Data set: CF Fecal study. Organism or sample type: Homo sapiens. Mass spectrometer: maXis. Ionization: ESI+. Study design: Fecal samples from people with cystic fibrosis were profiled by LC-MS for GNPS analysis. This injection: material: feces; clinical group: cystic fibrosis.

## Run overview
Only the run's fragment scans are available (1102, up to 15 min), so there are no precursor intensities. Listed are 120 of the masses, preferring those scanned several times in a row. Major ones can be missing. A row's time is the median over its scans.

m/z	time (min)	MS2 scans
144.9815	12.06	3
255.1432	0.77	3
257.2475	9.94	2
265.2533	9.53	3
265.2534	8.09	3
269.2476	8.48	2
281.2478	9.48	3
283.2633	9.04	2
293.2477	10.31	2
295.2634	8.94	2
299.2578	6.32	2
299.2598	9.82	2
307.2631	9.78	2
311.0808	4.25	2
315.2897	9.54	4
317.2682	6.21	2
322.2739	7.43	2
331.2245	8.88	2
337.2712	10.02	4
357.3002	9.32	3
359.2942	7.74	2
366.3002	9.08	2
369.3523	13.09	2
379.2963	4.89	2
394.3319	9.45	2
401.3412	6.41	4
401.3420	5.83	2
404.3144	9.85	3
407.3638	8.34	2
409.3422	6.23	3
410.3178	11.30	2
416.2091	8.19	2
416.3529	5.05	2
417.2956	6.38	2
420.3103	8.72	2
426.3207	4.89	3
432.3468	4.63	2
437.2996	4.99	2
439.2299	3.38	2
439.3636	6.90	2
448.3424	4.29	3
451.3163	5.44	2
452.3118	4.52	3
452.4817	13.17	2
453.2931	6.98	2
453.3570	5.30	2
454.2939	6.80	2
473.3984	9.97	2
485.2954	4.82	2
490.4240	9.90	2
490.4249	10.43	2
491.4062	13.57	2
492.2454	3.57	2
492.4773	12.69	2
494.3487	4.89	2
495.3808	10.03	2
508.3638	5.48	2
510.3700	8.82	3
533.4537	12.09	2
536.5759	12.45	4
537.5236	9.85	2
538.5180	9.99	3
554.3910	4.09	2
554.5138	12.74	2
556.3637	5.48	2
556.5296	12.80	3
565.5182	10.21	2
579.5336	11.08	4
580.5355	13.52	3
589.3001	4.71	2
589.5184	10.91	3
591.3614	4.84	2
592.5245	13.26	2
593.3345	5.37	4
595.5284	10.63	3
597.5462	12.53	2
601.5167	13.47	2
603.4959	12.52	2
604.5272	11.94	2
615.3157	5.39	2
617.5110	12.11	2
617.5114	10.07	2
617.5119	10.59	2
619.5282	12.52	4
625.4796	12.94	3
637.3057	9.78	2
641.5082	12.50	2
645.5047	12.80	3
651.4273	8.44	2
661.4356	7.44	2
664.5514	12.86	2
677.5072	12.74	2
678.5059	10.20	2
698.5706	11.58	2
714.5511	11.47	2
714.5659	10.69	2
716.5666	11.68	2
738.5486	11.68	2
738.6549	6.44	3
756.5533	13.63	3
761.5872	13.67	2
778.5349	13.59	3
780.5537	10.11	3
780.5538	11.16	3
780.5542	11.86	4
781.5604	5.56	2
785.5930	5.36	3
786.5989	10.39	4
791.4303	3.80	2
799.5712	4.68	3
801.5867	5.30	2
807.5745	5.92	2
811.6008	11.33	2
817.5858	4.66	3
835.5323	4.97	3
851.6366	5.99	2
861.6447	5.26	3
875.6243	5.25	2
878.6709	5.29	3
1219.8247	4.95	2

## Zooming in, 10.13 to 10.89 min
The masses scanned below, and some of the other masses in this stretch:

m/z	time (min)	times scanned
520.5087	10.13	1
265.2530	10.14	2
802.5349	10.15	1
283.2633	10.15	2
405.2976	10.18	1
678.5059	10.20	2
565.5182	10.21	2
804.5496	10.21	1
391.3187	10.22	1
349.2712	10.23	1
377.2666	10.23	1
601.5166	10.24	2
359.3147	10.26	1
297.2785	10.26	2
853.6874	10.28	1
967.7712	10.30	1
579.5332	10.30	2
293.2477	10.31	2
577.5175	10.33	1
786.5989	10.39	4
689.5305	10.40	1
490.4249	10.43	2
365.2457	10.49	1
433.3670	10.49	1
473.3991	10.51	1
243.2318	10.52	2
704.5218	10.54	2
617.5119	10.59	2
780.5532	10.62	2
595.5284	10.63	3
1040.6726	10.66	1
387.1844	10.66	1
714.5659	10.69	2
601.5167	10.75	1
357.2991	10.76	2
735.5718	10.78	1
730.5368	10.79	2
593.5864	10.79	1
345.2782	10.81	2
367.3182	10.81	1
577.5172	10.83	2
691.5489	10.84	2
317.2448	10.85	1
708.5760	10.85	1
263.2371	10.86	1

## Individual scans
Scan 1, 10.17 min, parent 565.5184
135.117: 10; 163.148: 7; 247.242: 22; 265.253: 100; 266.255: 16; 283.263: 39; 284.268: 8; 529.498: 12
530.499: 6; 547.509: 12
The ion is C36H69O4+. Class: Fatty Acyls.
Peak formulas, by exact mass:
135.117 = C10H15+
163.148 = C12H19+
247.242 = C18H31+
265.253 = C18H33O+
283.263 = C18H35O2+
529.498 = C36H65O2+ (loss of 2 H2O)
547.509 = C36H67O3+ (loss of H2O)

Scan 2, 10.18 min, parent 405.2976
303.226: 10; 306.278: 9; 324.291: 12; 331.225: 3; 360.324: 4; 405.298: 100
Best ion formula, uncertain: C23H42NaO4+. Another ion of the same compound would help confirm this.

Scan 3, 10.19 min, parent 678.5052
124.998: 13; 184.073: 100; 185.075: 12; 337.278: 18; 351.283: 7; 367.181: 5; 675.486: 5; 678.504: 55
PC 28:0, C36H72NO8P, [M+H]+; phosphatidylcholine by its class-specific fragments.
Peak formulas, by exact mass:
184.073 = C5H15NO4P+
678.504 = C36H73NO8P+ precursor

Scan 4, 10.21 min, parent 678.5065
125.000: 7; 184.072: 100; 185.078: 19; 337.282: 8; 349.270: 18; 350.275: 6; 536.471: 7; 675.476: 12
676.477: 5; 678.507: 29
PC 28:0, C36H72NO8P, [M+H]+; phosphatidylcholine by its class-specific fragments.
Peak formulas, by exact mass:
125.000 = C2H6O4P+
184.072 = C5H15NO4P+
678.507 = C36H73NO8P+ precursor

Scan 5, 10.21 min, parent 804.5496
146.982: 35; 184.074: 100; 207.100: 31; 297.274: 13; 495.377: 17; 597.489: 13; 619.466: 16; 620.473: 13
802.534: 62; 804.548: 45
Likely the lipid PC 38:7 (C46H78NO8P, [M+H]+). A better scan would help confirm this.
Peak formulas, by exact mass:
495.377 = C26H56O6P+
597.489 = C39H65O4+
619.466 = C34H68O7P+
804.548 = C46H79NO8P+ precursor

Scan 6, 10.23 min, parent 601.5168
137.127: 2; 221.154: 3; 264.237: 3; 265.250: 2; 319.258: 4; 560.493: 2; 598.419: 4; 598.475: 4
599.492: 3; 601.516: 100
Best ion formula, uncertain: C37H70NaO4+. Another ion of the same compound would help confirm this.

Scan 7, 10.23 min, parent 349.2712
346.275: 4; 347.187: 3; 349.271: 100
The ion is C20H38NaO3+. Another ion of the same compound would help confirm this.

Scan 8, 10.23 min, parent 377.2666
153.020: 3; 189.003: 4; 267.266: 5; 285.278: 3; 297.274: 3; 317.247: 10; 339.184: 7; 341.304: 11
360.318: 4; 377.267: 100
Best ion formula, uncertain: C21H38NaO4+. A better scan would help confirm this.

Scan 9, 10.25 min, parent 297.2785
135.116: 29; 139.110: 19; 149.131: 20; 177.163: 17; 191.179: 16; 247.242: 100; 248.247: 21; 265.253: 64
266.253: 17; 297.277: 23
Likely formula C19H36O2 ([M+H]+, ion C19H37O2+).
Peak formulas, by exact mass:
135.116 = C10H15+
149.131 = C11H17+
247.242 = C18H31+
265.253 = C18H33O+ (loss of CH4O)
297.277 = C19H37O2+ precursor

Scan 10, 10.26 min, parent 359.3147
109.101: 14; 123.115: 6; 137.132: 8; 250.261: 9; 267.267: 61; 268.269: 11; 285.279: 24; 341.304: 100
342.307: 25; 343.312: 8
Likely the lipid MG 18:0 (C21H42O4, [M+H]+).
Peak formulas, by exact mass:
109.101 = C8H13+
137.132 = C10H17+
267.267 = C18H35O+ (loss of C3H8O3)
285.279 = C18H37O2+ (loss of C3H6O2)
341.304 = C21H41O3+ (loss of H2O)

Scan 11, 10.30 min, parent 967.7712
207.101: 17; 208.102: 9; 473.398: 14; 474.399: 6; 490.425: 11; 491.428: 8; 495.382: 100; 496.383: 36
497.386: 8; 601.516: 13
The ion is C62H104NaO6+. Class: Prenol lipids.
Peak formulas, by exact mass:
207.101 = C12H15O3+
473.398 = C31H53O3+
491.428 = C28H59O6+

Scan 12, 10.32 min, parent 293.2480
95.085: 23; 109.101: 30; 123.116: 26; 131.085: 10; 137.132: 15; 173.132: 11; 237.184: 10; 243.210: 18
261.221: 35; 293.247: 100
Tentatively the lipid FA 18:3 methyl ester (C19H32O2, [M+H]+).
Peak formulas, by exact mass:
95.085 = C7H11+
109.101 = C8H13+
123.116 = C9H15+
131.085 = C10H11+
137.132 = C10H17+
237.184 = C15H25O2+ (loss of C4H8)
243.210 = C18H27+
261.221 = C18H29O+ (loss of CH4O)
293.247 = C19H33O2+ precursor

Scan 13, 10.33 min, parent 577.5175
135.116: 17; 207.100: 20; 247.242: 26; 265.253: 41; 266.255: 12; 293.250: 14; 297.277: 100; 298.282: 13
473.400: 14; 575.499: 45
Fragments with one fitting formula: 135.116 C10H15+. No confident formula. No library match.

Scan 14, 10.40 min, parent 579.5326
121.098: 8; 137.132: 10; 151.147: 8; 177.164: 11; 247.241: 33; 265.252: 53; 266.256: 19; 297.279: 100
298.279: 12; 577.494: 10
The ion is C37H71O4+. Class: Fatty Acyls.
Peak formulas, by exact mass:
137.132 = C10H17+
151.147 = C11H19+
177.164 = C13H21+
247.241 = C18H31+
265.252 = C18H33O+
297.279 = C19H37O2+

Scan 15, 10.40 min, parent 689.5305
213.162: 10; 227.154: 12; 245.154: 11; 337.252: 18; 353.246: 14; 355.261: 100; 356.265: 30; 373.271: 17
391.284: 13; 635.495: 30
Losses from the precursor: 3 H2O to 635.495. No confident formula. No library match.

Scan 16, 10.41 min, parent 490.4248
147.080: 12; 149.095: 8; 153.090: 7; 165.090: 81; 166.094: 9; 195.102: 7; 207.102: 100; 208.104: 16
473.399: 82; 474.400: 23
Likely alpha-TOCHOPHERYL ACETATE, CC(=O)Oc1c(C)c(C)c2c(c1C)CCC(C)(CCCC(C)CCCC(C)CCCC(C)C)O2 or a close isomer (C31H52O3, [M+NH4]+). Class: Prenol lipids.
Peak formulas, by exact mass:
147.080 = C10H11O+
149.095 = C10H13O+
153.090 = C9H13O2+
165.090 = C10H13O2+
195.102 = C11H15O3+
207.102 = C12H15O3+
473.399 = C31H53O3+ (loss of NH3)

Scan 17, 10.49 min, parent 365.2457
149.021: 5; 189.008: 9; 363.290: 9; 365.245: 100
The ion is C23H34NaO2+. Another ion of the same compound would help confirm this.

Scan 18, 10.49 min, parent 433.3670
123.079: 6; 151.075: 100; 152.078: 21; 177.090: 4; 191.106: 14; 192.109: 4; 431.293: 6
Likely formula C28H48O3 ([M+H]+, ion C28H49O3+). Class: Prenol lipids.
Peak formulas, by exact mass:
123.079 = C8H11O+
151.075 = C9H11O2+
177.090 = C11H13O2+
191.106 = C12H15O2+

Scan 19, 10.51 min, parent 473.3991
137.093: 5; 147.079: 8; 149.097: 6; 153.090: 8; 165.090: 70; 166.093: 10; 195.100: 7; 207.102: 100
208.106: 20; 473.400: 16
Appears at about the same time as scan 16, and together they fit one molecule, C31H52O3, as [M+NH4]+ there and [M+H]+ here. The ion is then C31H53O3+.
Peak formulas, by exact mass:
147.079 = C10H11O+
153.090 = C9H13O2+
165.090 = C10H13O2+
207.102 = C12H15O3+
473.400 = C31H53O3+ precursor

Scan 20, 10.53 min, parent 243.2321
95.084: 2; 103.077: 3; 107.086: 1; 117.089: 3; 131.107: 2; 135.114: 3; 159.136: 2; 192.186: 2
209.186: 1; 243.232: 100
Likely formula C15H30O2 ([M+H]+, ion C15H31O2+).

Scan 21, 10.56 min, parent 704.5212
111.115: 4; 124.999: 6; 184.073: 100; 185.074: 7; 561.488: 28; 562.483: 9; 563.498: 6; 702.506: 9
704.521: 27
The ion is C38H75NO8P+. Class: Glycerophospholipids.
Peak formulas, by exact mass:
124.999 = C2H6O4P+
184.073 = C5H15NO4P+
561.488 = C36H65O4+
562.483 = C35H64NO4+
704.521 = C38H75NO8P+ precursor

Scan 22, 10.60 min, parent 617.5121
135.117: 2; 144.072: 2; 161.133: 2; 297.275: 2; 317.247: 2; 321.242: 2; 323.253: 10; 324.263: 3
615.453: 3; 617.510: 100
Likely formula C37H70O5 ([M+Na]+, ion C37H70NaO5+). Class: Fatty Acyls. Another ion of the same compound would help confirm this.
Peak formulas, by exact mass:
135.117 = C10H15+
161.133 = C12H17+
317.247 = C21H33O2+
321.242 = C20H33O3+
323.253 = C18H36NaO3+

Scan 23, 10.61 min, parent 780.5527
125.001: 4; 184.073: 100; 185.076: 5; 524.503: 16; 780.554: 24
PC 36:5, C44H78NO8P, [M+H]+; phosphatidylcholine by its class-specific fragments.
Peak formulas, by exact mass:
184.073 = C5H15NO4P+
524.503 = C33H66NO3+
780.554 = C44H79NO8P+ precursor

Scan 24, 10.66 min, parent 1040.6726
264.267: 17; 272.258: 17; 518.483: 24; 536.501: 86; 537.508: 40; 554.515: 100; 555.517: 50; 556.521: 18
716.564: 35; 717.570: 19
Likely formula C52H97NO19 ([M+H]+, ion C52H98NO19+). Some main peaks are unassigned, so the spectrum may be mixed.

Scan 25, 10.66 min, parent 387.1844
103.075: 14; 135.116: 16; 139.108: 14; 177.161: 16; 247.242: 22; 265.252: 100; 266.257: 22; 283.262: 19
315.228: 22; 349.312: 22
Fragments with one fitting formula: 135.116 C10H15+. No confident formula. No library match.

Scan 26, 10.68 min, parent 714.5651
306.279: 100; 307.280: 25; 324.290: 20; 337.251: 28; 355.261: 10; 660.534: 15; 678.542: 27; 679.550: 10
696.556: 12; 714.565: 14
Losses from the precursor: 2 H2O to 678.542, 3 H2O to 660.534. No confident formula. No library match.

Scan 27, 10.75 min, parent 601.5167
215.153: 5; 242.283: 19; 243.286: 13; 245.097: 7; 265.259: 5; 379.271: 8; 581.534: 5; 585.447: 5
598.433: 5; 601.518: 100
Best ion formula, uncertain: C37H70NaO4+. Another ion of the same compound would help confirm this.

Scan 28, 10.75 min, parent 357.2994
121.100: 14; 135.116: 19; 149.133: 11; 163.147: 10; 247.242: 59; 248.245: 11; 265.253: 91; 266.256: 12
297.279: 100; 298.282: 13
Likely formula C21H40O4 ([M+H]+, ion C21H41O4+).
Candidates for C21H40O4 [M+H]+, with the chance of each:
methyl 10-acetyloxyoctadecanoate, CCCCCCCCC(CCCCCCCCC(=O)OC)OC(C)=O 0.07
methyl 9-acetyloxyoctadecanoate, CCCCCCCCCC(CCCCCCCC(=O)OC)OC(C)=O 0.06
methyl 3-acetyloxyoctadecanoate, CCCCCCCCCCCCCCCC(CC(=O)OC)OC(C)=O 0.05
other 0.82
Peak formulas, by exact mass:
121.100 = C9H13+
135.116 = C10H15+
149.133 = C11H17+
163.147 = C12H19+
247.242 = C18H31+
265.253 = C18H33O+ (loss of C3H8O3)
297.279 = C19H37O2+ (loss of C2H4O2)

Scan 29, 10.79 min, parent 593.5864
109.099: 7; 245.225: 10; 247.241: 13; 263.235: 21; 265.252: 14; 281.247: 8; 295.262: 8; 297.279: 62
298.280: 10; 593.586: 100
Ranked ion formulas (unconfirmed): C39H77O3+, score 0.68. If right, neutral C39H76O3, [M+H]+. Assuming C39H77O3+: peaks explained: 297.279 C19H37O2+, 295.262 C19H35O2+, 281.247 C18H33O2+, 265.252 C18H33O+, 263.235 C18H31O+, 247.241 C18H31+, 245.225 C18H29+. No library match.

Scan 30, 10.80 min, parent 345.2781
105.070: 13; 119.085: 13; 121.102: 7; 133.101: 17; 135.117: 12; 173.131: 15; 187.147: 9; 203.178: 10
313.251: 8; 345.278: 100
The ion is C23H37O2+.
Peak formulas, by exact mass:
105.070 = C8H9+
119.085 = C9H11+
133.101 = C10H13+
135.117 = C10H15+
173.131 = C13H17+
187.147 = C14H19+
203.178 = C15H23+
313.251 = C22H33O+ (loss of CH4O)
345.278 = C23H37O2+ precursor

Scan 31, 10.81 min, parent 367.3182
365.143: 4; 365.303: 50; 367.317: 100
Best ion formula, uncertain: C21H44NaO3+. A better scan would help confirm this.

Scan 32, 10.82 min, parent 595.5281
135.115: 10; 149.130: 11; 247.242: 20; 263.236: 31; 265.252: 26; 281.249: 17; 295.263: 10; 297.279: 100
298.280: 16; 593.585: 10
This mass peaks at the same time as that of scan 22, and the two masses fit one molecule, C37H70O5, as [M+Na]+ there and [M+H]+ here. So this ion is probably C37H71O5+.
Peak formulas, by exact mass:
247.242 = C18H31+
263.236 = C18H31O+
265.252 = C18H33O+
295.263 = C19H35O2+
297.279 = C19H37O2+

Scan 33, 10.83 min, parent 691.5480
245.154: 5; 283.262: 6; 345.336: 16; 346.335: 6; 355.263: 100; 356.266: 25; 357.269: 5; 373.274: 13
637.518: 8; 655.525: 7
Likely formula C42H74O7 ([M+H]+, ion C42H75O7+).
Candidates for C42H74O7 [M+H]+, with the chance of each:
CCCCCCC(O)CCCCCCCCCCC(=O)OC1CCC2(C)C(C1)CC(O)C1C2CC(O)C2(C)C(C(C)CCC(=O)O)CCC12 (in silico) 0.17
CCCCCCC(CCCCCCCCCCC(=O)O)OC(=O)CCC(C)C1CCC2C3C(O)CC4CC(O)CCC4(C)C3CC(O)C12C (in silico) 0.04
other 0.79
Peak formulas, by exact mass:
283.262 = C18H35O2+
345.336 = C21H45O3+
355.263 = C24H35O2+
373.274 = C24H37O3+
637.518 = C42H69O4+ (loss of 3 H2O)
655.525 = C42H71O5+ (loss of 2 H2O)

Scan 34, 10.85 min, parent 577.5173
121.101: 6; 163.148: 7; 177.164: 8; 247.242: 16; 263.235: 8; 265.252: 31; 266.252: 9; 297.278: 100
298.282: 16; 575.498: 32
The ion is C37H69O4+. Class: Fatty Acyls.
Peak formulas, by exact mass:
121.101 = C9H13+
163.148 = C12H19+
177.164 = C13H21+
247.242 = C18H31+
263.235 = C18H31O+
265.252 = C18H33O+
297.278 = C19H37O2+

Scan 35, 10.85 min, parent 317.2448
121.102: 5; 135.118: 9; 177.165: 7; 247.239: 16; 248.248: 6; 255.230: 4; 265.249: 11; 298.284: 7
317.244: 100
Tentatively the lipid FA 18:2 methyl ester (C19H34O2, [M+Na]+).

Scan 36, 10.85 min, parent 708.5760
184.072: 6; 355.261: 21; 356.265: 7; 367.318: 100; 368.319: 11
Elutes with scan 33, and the two masses fit one molecule, C42H74O7, as [M+H]+ there and [M+NH4]+ here. So this ion is probably C42H78NO7+.
Peak formulas, by exact mass:
355.261 = C24H35O2+
367.318 = C23H43O3+

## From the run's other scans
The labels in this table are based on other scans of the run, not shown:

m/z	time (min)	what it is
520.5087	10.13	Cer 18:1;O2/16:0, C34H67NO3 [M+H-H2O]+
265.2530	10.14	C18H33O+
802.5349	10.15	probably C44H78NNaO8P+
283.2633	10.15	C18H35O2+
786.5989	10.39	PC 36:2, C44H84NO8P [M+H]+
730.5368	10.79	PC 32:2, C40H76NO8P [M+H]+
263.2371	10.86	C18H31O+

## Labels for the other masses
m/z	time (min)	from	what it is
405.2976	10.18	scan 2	tentatively C23H42NaO4+
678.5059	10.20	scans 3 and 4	PC 28:0, C36H72NO8P [M+H]+
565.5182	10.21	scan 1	C36H69O4+
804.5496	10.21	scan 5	likely PC 38:7, C46H78NO8P [M+H]+
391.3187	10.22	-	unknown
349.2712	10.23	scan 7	probably C20H38NaO3+
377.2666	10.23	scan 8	tentatively C21H38NaO4+
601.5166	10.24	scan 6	tentatively C37H70NaO4+
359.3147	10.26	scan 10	likely MG 18:0, C21H42O4 [M+H]+
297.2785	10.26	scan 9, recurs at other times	probably C19H36O2 [M+H]+ (perhaps background, or a peak's tail)
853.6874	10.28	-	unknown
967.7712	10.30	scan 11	C62H104NaO6+
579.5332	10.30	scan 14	C37H71O4+
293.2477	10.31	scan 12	tentatively FA 18:3 methyl ester, C19H32O2 [M+H]+
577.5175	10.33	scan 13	unknown
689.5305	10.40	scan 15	unknown
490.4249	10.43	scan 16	likely alpha-TOCHOPHERYL ACETATE or an isomer, C31H52O3 [M+NH4]+
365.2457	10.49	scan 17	probably C23H34NaO2+
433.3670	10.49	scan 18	probably C28H48O3 [M+H]+
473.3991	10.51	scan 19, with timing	probably [M+H]+ of the molecule that gives 490.4249 (likely alpha-TOCHOPHERYL ACETATE or an isomer)
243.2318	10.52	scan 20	probably C15H30O2 [M+H]+
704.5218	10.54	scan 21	C38H75NO8P+
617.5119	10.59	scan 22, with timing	probably [M+Na]+ of the molecule that gives 595.5284 (C37H70O5)
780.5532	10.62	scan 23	PC 36:5, C44H78NO8P [M+H]+
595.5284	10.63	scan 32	probably C37H70O5 [M+H]+
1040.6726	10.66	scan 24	probably C52H97NO19 [M+H]+ (the spectrum may be mixed)
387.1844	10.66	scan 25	unknown
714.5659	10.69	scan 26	unknown
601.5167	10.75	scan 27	tentatively C37H70NaO4+
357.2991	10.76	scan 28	probably C21H40O4 [M+H]+
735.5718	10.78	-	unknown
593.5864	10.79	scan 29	unknown
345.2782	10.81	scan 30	C23H37O2+
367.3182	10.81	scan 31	tentatively C21H44NaO3+
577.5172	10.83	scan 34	C37H69O4+
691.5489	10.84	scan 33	probably C42H74O7 [M+H]+
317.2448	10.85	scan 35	tentatively FA 18:2 methyl ester, C19H34O2 [M+Na]+
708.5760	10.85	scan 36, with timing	probably [M+NH4]+ of the molecule that gives 691.5489 (C42H74O7)

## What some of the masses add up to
- At 10.43 min, 2 masses probably come from one molecule, likely alpha-TOCHOPHERYL ACETATE or an isomer (C31H52O3): 490.4249 [M+NH4]+ and 473.3991 [M+H]+.
- At 10.63 min, 2 masses probably come from one molecule, C37H70O5: 595.5284 [M+H]+ and 617.5119 [M+Na]+.
- At 10.84 min, 2 masses probably come from one molecule, C42H74O7: 691.5489 [M+H]+ and 708.5760 [M+NH4]+.